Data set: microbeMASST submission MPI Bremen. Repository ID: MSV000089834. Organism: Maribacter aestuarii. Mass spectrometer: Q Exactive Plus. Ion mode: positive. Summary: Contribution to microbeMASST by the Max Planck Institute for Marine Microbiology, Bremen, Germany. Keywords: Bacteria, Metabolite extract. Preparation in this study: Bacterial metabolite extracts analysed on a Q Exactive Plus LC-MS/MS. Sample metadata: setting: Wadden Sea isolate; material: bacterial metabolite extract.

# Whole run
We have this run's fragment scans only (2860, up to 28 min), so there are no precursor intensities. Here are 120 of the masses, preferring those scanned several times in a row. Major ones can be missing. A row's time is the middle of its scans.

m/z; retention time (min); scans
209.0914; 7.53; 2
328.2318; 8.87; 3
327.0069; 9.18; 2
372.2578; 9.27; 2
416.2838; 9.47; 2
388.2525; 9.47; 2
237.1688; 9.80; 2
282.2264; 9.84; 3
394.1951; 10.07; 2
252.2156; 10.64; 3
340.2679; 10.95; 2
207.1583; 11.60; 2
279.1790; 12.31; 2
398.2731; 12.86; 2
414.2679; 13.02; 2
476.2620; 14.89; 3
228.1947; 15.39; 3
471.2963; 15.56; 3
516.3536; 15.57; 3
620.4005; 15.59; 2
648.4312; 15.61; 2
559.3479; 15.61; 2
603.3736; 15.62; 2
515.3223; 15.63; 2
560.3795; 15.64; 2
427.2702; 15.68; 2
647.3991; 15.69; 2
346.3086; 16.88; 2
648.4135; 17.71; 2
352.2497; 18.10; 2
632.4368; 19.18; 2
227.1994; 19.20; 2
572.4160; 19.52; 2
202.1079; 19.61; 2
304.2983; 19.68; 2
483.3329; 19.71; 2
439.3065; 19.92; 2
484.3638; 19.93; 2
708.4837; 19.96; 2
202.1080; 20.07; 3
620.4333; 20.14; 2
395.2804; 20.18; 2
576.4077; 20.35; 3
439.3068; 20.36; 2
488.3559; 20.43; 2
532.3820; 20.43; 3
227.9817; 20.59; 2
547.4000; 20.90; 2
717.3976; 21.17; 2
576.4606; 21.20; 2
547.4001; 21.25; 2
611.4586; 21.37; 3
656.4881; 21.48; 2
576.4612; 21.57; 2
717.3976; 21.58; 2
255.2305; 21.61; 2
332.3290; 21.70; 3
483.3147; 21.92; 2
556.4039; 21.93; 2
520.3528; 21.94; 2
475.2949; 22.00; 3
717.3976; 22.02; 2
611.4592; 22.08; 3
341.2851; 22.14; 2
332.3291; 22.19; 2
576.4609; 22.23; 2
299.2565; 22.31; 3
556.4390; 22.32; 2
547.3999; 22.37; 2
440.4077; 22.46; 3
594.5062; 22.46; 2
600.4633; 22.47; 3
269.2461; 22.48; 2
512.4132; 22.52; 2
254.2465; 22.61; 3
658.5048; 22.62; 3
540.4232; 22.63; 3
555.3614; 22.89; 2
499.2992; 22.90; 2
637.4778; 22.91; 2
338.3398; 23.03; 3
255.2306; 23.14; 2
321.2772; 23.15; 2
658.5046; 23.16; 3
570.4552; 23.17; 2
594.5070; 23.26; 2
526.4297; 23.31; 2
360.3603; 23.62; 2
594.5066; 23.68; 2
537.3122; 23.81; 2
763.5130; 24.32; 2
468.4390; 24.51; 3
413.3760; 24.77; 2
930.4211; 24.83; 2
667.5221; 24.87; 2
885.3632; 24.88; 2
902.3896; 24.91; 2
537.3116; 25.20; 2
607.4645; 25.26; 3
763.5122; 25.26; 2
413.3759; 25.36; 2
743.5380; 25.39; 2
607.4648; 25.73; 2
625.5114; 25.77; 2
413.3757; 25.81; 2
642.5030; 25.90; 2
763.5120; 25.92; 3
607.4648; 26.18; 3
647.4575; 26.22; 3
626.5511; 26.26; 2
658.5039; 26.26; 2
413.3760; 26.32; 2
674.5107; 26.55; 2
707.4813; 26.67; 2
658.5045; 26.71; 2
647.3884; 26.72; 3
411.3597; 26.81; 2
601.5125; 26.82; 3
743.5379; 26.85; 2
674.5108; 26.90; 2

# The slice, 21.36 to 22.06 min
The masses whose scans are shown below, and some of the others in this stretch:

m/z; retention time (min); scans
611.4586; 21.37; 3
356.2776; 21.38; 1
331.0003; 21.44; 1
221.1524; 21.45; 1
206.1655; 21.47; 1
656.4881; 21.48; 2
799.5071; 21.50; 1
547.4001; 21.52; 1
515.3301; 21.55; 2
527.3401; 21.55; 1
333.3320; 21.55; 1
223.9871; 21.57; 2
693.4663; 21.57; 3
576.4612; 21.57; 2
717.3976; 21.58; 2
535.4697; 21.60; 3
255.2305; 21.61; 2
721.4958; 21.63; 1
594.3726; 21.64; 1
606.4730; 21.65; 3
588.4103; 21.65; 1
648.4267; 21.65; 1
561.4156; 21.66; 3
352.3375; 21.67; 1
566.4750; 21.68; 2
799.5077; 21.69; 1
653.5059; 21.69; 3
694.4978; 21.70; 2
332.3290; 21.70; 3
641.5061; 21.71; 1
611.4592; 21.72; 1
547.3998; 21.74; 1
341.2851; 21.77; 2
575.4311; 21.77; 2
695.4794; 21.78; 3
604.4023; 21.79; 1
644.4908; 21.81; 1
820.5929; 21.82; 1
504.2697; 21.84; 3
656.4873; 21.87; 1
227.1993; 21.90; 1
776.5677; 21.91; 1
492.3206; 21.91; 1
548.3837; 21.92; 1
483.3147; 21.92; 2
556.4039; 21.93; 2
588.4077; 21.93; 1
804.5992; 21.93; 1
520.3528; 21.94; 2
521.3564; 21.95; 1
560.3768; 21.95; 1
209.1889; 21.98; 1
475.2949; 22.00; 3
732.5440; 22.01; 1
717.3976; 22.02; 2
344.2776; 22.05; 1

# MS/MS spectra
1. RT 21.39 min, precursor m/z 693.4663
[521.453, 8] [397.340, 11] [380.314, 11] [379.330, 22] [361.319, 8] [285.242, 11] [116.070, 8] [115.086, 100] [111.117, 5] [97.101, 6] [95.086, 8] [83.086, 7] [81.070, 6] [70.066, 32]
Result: Fragments with one fitting formula: 116.070 C5H10NO2+, 115.086 C5H11N2O+, 111.117 C8H15+, 97.101 C7H13+, 95.086 C7H11+, 83.086 C6H11+, 81.070 C6H9+, 70.066 C4H8N+.

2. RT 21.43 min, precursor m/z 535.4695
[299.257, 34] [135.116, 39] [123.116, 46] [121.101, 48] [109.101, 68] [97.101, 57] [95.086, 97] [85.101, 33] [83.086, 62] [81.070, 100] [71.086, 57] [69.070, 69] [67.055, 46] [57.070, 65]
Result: C34H63O4+; most likely C34H64O5 as [M+H-H2O]+. No structure assigned. Likely class: Glycerolipids.
Peaks: 57.070 C4H9+ | 67.055 C5H7+ | 69.070 C5H9+ | 71.086 C5H11+ | 81.070 C6H9+ | 83.086 C6H11+ | 85.101 C6H13+ | 95.086 C7H11+ | 97.101 C7H13+ | 109.101 C8H13+ | 121.101 C9H13+ | 135.116 C10H15+

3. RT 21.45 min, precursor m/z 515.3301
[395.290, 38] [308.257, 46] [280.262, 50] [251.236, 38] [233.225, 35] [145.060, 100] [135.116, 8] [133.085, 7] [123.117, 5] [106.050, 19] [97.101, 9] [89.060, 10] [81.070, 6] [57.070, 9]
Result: C26H47N2O8+; most likely C26H46N2O8 as [M+H]+. No structure assigned.
Peaks: 57.070 C4H9+ | 81.070 C6H9+ | 89.060 C4H9O2+ | 97.101 C7H13+ | 106.050 C3H8NO3+ | 133.085 C6H13O3+ | 135.116 C10H15+ | 145.060 C5H9N2O3+ | 233.225 C17H29+ | 251.236 C17H31O+ | 280.262 C18H34NO+ | 395.290 C22H39N2O4+

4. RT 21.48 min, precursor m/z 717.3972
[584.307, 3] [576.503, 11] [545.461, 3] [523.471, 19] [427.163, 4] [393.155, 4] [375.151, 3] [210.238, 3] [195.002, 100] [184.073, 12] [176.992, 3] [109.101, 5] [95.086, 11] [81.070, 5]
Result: Fragments with one fitting formula: 95.086 C7H11+, 81.070 C6H9+.

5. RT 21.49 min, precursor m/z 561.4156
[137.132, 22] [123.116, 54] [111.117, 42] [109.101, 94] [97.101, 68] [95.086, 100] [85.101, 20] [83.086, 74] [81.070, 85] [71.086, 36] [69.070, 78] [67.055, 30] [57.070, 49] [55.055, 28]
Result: Best ion formula, uncertain: C31H61O6S+. Another ion of the same compound would help confirm this.
Peaks: 55.055 C4H7+ | 57.070 C4H9+ | 67.055 C5H7+ | 69.070 C5H9+ | 71.086 C5H11+ | 81.070 C6H9+ | 83.086 C6H11+ | 85.101 C6H13+ | 95.086 C7H11+ | 97.101 C7H13+ | 109.101 C8H13+ | 111.117 C8H15+ | 137.132 C10H17+

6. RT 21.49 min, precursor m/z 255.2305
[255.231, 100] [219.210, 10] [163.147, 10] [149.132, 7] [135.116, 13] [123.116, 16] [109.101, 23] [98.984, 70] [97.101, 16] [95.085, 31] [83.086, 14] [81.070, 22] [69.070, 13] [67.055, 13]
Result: Ion formula C16H31O2+; adduct and structure open.
Peaks: 67.055 C5H7+ | 69.070 C5H9+ | 81.070 C6H9+ | 83.086 C6H11+ | 95.085 C7H11+ | 97.101 C7H13+ | 109.101 C8H13+ | 135.116 C10H15+ | 219.210 C16H27+ (loss of 2 H2O) | 255.231 C16H31O2+ precursor

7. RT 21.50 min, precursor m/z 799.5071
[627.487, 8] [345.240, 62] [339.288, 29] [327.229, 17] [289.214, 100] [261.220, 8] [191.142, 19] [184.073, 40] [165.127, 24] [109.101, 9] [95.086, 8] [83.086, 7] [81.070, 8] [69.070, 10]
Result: Fragments with one fitting formula: 165.127 C11H17O+, 109.101 C8H13+, 95.086 C7H11+, 83.086 C6H11+, 81.070 C6H9+, 69.070 C5H9+.

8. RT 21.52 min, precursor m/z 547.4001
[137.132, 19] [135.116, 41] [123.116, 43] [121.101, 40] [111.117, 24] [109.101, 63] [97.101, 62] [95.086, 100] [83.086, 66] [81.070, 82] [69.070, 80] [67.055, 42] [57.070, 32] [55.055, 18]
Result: Fragments with one fitting formula: 137.132 C10H17+, 135.116 C10H15+, 121.101 C9H13+, 111.117 C8H15+, 109.101 C8H13+, 97.101 C7H13+, 95.086 C7H11+, 83.086 C6H11+, 81.070 C6H9+, 69.070 C5H9+, 67.055 C5H7+, 55.055 C4H7+. Formula candidates: C30H59O6S+ 0.48.

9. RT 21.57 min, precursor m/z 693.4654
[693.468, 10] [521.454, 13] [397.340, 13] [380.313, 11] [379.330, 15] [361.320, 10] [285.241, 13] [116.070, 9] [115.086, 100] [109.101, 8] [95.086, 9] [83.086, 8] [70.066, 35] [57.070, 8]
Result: Best ion formula, uncertain: C36H66N2NaO9+. Another ion of the same compound would help confirm this.
Peaks: 57.070 C4H9+ | 70.066 C4H8N+ | 83.086 C6H11+ | 95.086 C7H11+ | 109.101 C8H13+ | 115.086 C5H11N2O+ | 116.070 C5H10NO2+ | 285.241 C17H33O3+ | 379.330 C21H44N2NaO2+ | 380.313 C21H43NNaO3+ | 397.340 C21H46N2NaO3+ | 693.468 C36H66N2NaO9+ precursor

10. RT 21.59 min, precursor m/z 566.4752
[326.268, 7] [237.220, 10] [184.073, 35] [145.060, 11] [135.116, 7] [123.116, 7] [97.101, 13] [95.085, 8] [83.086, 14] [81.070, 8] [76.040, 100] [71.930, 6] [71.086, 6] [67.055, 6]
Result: Fragments with one fitting formula: 97.101 C7H13+, 95.085 C7H11+, 83.086 C6H11+, 81.070 C6H9+, 76.040 C2H6NO2+.

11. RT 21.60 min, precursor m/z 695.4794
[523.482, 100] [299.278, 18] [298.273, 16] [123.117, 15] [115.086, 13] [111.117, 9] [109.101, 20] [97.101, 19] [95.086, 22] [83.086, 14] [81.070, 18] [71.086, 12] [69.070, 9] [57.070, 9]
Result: Fragments with one fitting formula: 115.086 C5H11N2O+, 111.117 C8H15+, 109.101 C8H13+, 97.101 C7H13+, 95.086 C7H11+, 83.086 C6H11+, 81.070 C6H9+, 71.086 C5H11+, 69.070 C5H9+. Formula candidates: C38H67N2O9+ 0.17.

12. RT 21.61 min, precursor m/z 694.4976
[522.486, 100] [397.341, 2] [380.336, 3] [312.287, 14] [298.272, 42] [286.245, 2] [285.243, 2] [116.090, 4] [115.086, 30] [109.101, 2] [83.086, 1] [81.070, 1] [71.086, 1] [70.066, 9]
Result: Best ion formula, uncertain: C36H73NO9P+. Another ion of the same compound would help confirm this.
Peaks: 70.066 C4H8N+ | 522.486 C33H64NO3+

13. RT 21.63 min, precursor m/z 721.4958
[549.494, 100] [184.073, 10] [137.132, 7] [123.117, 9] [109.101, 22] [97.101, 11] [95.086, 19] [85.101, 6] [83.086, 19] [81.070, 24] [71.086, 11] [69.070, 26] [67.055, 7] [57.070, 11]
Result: Ion formula C38H74O10P+; adduct and structure open. Likely class: Glycerophospholipids.
Peaks: 57.070 C4H9+ | 67.055 C5H7+ | 69.070 C5H9+ | 71.086 C5H11+ | 81.070 C6H9+ | 83.086 C6H11+ | 85.101 C6H13+ | 95.086 C7H11+ | 97.101 C7H13+ | 109.101 C8H13+ | 137.132 C10H17+

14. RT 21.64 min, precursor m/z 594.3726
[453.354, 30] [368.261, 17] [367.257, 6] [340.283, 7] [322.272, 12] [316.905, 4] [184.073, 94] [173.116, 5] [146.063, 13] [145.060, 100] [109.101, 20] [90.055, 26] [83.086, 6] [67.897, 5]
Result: Best ion formula, uncertain: C29H57NO9P+.

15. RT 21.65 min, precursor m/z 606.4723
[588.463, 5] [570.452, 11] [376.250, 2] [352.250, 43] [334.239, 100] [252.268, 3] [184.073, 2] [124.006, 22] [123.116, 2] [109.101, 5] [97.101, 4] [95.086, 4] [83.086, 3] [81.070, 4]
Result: C33H68NO6S+; most likely C33H67NO6S as [M+H]+. No structure assigned.

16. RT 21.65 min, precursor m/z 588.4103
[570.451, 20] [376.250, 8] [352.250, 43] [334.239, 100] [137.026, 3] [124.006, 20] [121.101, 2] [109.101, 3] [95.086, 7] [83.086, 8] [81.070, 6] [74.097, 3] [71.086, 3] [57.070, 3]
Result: Fragments with one fitting formula: 95.086 C7H11+, 83.086 C6H11+, 81.070 C6H9+.

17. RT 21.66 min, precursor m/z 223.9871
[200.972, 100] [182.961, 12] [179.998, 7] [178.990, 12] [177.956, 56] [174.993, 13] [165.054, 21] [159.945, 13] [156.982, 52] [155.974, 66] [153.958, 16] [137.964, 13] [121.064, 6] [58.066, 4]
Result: Likely inorganic or metal-containing ion.

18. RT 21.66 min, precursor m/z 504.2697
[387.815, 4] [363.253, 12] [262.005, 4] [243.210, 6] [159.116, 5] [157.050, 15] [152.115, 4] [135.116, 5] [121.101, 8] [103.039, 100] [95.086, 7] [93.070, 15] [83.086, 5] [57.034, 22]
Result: Best ion formula, uncertain: C24H43NO8P+. Likely class: Glycerophospholipids.
Peaks: 57.034 C3H5O+ | 83.086 C6H11+ | 93.070 C7H9+ | 95.086 C7H11+ | 103.039 C4H7O3+ | 121.101 C9H13+ | 135.116 C10H15+ | 157.050 C7H9O4+ | 159.116 C12H15+ | 243.210 C18H27+ | 363.253 C22H35O4+

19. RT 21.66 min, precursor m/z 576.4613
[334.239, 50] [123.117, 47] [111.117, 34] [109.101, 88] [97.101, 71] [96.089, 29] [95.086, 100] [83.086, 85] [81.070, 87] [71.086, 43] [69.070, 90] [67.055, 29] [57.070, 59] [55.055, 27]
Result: C32H66NO5S+; most likely C32H65NO5S as [M+H]+. No structure assigned. Likely class: Fatty Acyls. A better scan would help confirm this.
Peaks: 55.055 C4H7+ | 57.070 C4H9+ | 67.055 C5H7+ | 69.070 C5H9+ | 71.086 C5H11+ | 81.070 C6H9+ | 83.086 C6H11+ | 95.086 C7H11+ | 97.101 C7H13+ | 109.101 C8H13+ | 111.117 C8H15+

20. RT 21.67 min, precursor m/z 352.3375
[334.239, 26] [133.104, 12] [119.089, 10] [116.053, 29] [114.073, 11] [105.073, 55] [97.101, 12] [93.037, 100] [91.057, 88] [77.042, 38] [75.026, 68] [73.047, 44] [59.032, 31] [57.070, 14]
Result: Fragments with one fitting formula: 97.101 C7H13+.

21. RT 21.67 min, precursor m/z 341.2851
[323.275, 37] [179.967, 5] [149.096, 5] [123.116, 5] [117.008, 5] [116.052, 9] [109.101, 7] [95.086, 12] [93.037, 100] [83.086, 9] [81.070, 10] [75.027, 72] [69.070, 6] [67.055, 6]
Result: Losses from the precursor: H2O to 323.275. Fragments with one fitting formula: 149.096 C10H13O+, 109.101 C8H13+, 95.086 C7H11+, 83.086 C6H11+, 81.070 C6H9+, 69.070 C5H9+, 67.055 C5H7+.

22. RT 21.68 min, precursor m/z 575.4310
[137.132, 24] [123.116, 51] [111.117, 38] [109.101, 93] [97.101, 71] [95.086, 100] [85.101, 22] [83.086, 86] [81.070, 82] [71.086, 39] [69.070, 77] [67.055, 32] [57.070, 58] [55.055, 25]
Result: Best ion formula, uncertain: C32H63O6S+. Another ion of the same compound would help confirm this.
Peaks: 55.055 C4H7+ | 57.070 C4H9+ | 67.055 C5H7+ | 69.070 C5H9+ | 71.086 C5H11+ | 81.070 C6H9+ | 83.086 C6H11+ | 85.101 C6H13+ | 95.086 C7H11+ | 97.101 C7H13+ | 109.101 C8H13+ | 111.117 C8H15+ | 137.132 C10H17+

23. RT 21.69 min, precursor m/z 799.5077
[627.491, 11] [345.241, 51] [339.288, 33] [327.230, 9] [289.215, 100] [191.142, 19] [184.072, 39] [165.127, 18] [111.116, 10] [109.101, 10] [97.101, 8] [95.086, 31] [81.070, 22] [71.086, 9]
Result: Fragments with one fitting formula: 111.116 C8H15+, 109.101 C8H13+, 97.101 C7H13+, 95.086 C7H11+, 81.070 C6H9+, 71.086 C5H11+.

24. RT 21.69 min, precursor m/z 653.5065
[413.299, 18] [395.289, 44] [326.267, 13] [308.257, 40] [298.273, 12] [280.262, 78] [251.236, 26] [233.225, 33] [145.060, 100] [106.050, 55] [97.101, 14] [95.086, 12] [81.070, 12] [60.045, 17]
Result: Tentatively CCCCCC=CCCCCCCCC(=O)OC(CCCCCCCC)CCCCCCCC(=O)NCC(=O)NC(CO)C(=O)O or a related isomer (C37H68N2O7, [M+H]+).
Peaks: 60.045 C2H6NO+ | 81.070 C6H9+ | 95.086 C7H11+ | 97.101 C7H13+ | 106.050 C3H8NO3+ | 145.060 C5H9N2O3+ | 233.225 C17H29+ | 251.236 C17H31O+ | 280.262 C18H34NO+ | 395.289 C22H39N2O4+ | 413.299 C22H41N2O5+

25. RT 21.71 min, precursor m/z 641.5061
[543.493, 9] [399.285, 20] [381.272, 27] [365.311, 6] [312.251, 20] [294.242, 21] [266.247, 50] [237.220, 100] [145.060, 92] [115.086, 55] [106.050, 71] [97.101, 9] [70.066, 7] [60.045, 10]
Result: C36H69N2O7+; most likely C36H68N2O7 as [M+H]+. No structure assigned. Likely class: Carboxylic acids and derivatives.
Peaks: 60.045 C2H6NO+ | 70.066 C4H8N+ | 97.101 C7H13+ | 106.050 C3H8NO3+ | 115.086 C5H11N2O+ | 145.060 C5H9N2O3+ | 237.220 C16H29O+ | 266.247 C17H32NO+ | 294.242 C18H32NO2+ | 399.285 C21H39N2O5+
Structure candidates for C36H68N2O7 [M+H]+, most likely first: CC(C)CCCCCCCCCCCC(=O)OC(CCCCCCCCCCC(C)C)CC(=O)NCC(=O)NC(CO)C(=O)O (0.10) | Topostin D (D640), CCCCCCCCCCCCCC(CC(=O)NCC(=O)NC(CO)C(=O)O)OC(=O)CCCCCCCCCCCC(C)C (0.08) | something else (0.82)

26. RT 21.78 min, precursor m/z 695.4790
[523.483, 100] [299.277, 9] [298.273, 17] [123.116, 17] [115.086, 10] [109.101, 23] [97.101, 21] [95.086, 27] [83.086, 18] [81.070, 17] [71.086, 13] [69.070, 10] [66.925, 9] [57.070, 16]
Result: Fragments with one fitting formula: 115.086 C5H11N2O+, 109.101 C8H13+, 97.101 C7H13+, 95.086 C7H11+, 83.086 C6H11+, 81.070 C6H9+, 71.086 C5H11+, 69.070 C5H9+.

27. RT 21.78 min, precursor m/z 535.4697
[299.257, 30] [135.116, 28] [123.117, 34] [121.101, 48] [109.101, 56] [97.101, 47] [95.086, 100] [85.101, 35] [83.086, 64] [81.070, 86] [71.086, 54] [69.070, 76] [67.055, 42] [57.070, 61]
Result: C34H63O4+; most likely C34H64O5 as [M+H-H2O]+. No structure assigned. Likely class: Glycerolipids.
Peaks: 57.070 C4H9+ | 67.055 C5H7+ | 69.070 C5H9+ | 71.086 C5H11+ | 81.070 C6H9+ | 83.086 C6H11+ | 85.101 C6H13+ | 95.086 C7H11+ | 97.101 C7H13+ | 109.101 C8H13+ | 121.101 C9H13+ | 135.116 C10H15+

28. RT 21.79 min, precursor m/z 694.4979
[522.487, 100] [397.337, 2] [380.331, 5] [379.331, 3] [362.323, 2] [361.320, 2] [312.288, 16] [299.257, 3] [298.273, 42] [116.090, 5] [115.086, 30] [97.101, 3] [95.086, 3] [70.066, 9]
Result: Best ion formula, uncertain: C36H73NO9P+. Another ion of the same compound would help confirm this.
Peaks: 70.066 C4H8N+ | 380.331 C27H42N+ | 522.487 C33H64NO3+

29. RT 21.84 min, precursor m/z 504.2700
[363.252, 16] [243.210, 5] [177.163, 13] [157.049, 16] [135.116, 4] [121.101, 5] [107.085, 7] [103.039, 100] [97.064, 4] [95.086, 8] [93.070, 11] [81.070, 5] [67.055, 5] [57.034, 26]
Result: Best ion formula, uncertain: C24H43NO8P+.
Peaks: 57.034 C3H5O+ | 67.055 C5H7+ | 81.070 C6H9+ | 93.070 C7H9+ | 95.086 C7H11+ | 97.064 C6H9O+ | 103.039 C4H7O3+ | 107.085 C8H11+ | 121.101 C9H13+ | 135.116 C10H15+ | 157.049 C7H9O4+ | 177.163 C13H21+ | 243.210 C18H27+ | 363.252 C22H35O4+

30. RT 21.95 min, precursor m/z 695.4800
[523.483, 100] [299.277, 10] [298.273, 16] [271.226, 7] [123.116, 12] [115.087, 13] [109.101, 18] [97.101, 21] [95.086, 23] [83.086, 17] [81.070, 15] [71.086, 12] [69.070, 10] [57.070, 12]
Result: Fragments with one fitting formula: 115.087 C5H11N2O+, 109.101 C8H13+, 97.101 C7H13+, 95.086 C7H11+, 83.086 C6H11+, 81.070 C6H9+, 71.086 C5H11+, 69.070 C5H9+, 57.070 C4H9+.

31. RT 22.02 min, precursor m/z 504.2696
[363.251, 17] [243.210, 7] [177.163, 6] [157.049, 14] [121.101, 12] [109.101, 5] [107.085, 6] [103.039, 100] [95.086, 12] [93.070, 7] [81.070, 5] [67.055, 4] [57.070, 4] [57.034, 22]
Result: Best ion formula, uncertain: C24H43NO8P+. Likely class: Glycerophospholipids.
Peaks: 57.034 C3H5O+ | 67.055 C5H7+ | 81.070 C6H9+ | 93.070 C7H9+ | 95.086 C7H11+ | 103.039 C4H7O3+ | 107.085 C8H11+ | 109.101 C8H13+ | 121.101 C9H13+ | 157.049 C7H9O4+ | 177.163 C13H21+ | 243.210 C18H27+ | 363.251 C22H35O4+

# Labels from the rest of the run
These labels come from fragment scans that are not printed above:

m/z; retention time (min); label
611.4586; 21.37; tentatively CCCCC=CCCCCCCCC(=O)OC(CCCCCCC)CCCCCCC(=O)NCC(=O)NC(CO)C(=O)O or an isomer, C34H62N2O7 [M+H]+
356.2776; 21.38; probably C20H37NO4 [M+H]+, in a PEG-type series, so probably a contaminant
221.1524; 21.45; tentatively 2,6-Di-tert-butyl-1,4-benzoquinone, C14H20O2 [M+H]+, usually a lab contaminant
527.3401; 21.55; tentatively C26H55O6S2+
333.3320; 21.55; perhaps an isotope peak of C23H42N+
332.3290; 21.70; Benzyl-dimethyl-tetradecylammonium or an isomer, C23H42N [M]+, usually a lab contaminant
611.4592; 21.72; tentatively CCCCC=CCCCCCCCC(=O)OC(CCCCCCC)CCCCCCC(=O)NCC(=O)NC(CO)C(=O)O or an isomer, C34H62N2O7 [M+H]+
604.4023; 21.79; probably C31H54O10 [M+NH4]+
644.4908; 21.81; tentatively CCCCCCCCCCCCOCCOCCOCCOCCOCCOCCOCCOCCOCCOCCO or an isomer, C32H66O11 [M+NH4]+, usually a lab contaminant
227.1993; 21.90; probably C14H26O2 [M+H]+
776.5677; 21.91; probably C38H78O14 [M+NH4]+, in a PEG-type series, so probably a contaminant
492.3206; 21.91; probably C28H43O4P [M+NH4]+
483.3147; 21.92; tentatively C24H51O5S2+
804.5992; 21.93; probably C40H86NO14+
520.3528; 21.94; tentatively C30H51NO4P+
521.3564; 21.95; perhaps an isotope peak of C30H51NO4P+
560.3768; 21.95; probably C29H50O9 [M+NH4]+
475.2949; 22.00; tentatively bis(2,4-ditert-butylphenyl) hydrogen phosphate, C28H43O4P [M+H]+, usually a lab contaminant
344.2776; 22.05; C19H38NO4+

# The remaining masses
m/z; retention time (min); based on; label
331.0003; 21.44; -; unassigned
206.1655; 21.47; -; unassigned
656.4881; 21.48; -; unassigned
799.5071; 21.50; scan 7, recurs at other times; unassigned (perhaps background, or a peak's tail)
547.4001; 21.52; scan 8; unassigned
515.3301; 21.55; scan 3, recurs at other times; probably C26H46N2O8 [M+H]+ (perhaps background, or a peak's tail)
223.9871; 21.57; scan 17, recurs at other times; probably an inorganic or metal-containing ion (perhaps background, or a peak's tail)
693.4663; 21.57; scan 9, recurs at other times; tentatively C36H66N2NaO9+ (perhaps background, or a peak's tail)
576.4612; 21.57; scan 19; probably C32H65NO5S [M+H]+
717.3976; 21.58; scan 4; unassigned
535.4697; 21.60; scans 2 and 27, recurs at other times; probably C34H64O5 [M+H-H2O]+ (perhaps background, or a peak's tail)
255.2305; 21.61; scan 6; C16H31O2+
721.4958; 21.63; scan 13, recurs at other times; C38H74O10P+ (perhaps background, or a peak's tail)
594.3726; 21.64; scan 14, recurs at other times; tentatively C29H57NO9P+ (perhaps background, or a peak's tail)
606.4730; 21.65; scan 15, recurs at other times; probably C33H67NO6S [M+H]+ (perhaps background, or a peak's tail)
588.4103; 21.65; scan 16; unassigned
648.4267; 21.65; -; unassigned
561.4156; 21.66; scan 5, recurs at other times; tentatively C31H61O6S+ (perhaps background, or a peak's tail)
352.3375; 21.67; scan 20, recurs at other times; unassigned (perhaps background, or a peak's tail)
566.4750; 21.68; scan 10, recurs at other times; unassigned (perhaps background, or a peak's tail)
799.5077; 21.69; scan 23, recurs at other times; unassigned (perhaps background, or a peak's tail)
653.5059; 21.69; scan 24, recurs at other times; tentatively CCCCCC=CCCCCCCCC(=O)OC(CCCCCCCC)CCCCCCCC(=O)NCC(=O)NC(CO)C(=O)O or an isomer, C37H68N2O7 [M+H]+ (perhaps background, or a peak's tail)
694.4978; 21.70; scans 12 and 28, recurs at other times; tentatively C36H73NO9P+ (perhaps background, or a peak's tail)
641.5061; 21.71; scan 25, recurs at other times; probably C36H68N2O7 [M+H]+ (perhaps background, or a peak's tail)
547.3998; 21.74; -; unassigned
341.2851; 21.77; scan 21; unassigned
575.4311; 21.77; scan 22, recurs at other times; tentatively C32H63O6S+ (perhaps background, or a peak's tail)
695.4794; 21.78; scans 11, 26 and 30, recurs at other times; unassigned (perhaps background, or a peak's tail)
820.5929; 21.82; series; likely an ethoxylated polymer, in a series with steps of C2H4O
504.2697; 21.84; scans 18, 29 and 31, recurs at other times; tentatively C24H43NO8P+ (perhaps background, or a peak's tail)
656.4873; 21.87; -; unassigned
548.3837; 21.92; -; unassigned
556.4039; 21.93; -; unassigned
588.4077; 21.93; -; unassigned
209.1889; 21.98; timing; probably [M+H-H2O]+ of the molecule that gives 227.1993 (C14H26O2)
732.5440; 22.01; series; likely an ethoxylated polymer, in a series with steps of C2H4O
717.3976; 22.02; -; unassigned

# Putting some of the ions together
- At 21.90 min, 2 masses probably come from one molecule, C14H26O2: 227.1993 [M+H]+ and 209.1889 [M+H-H2O]+.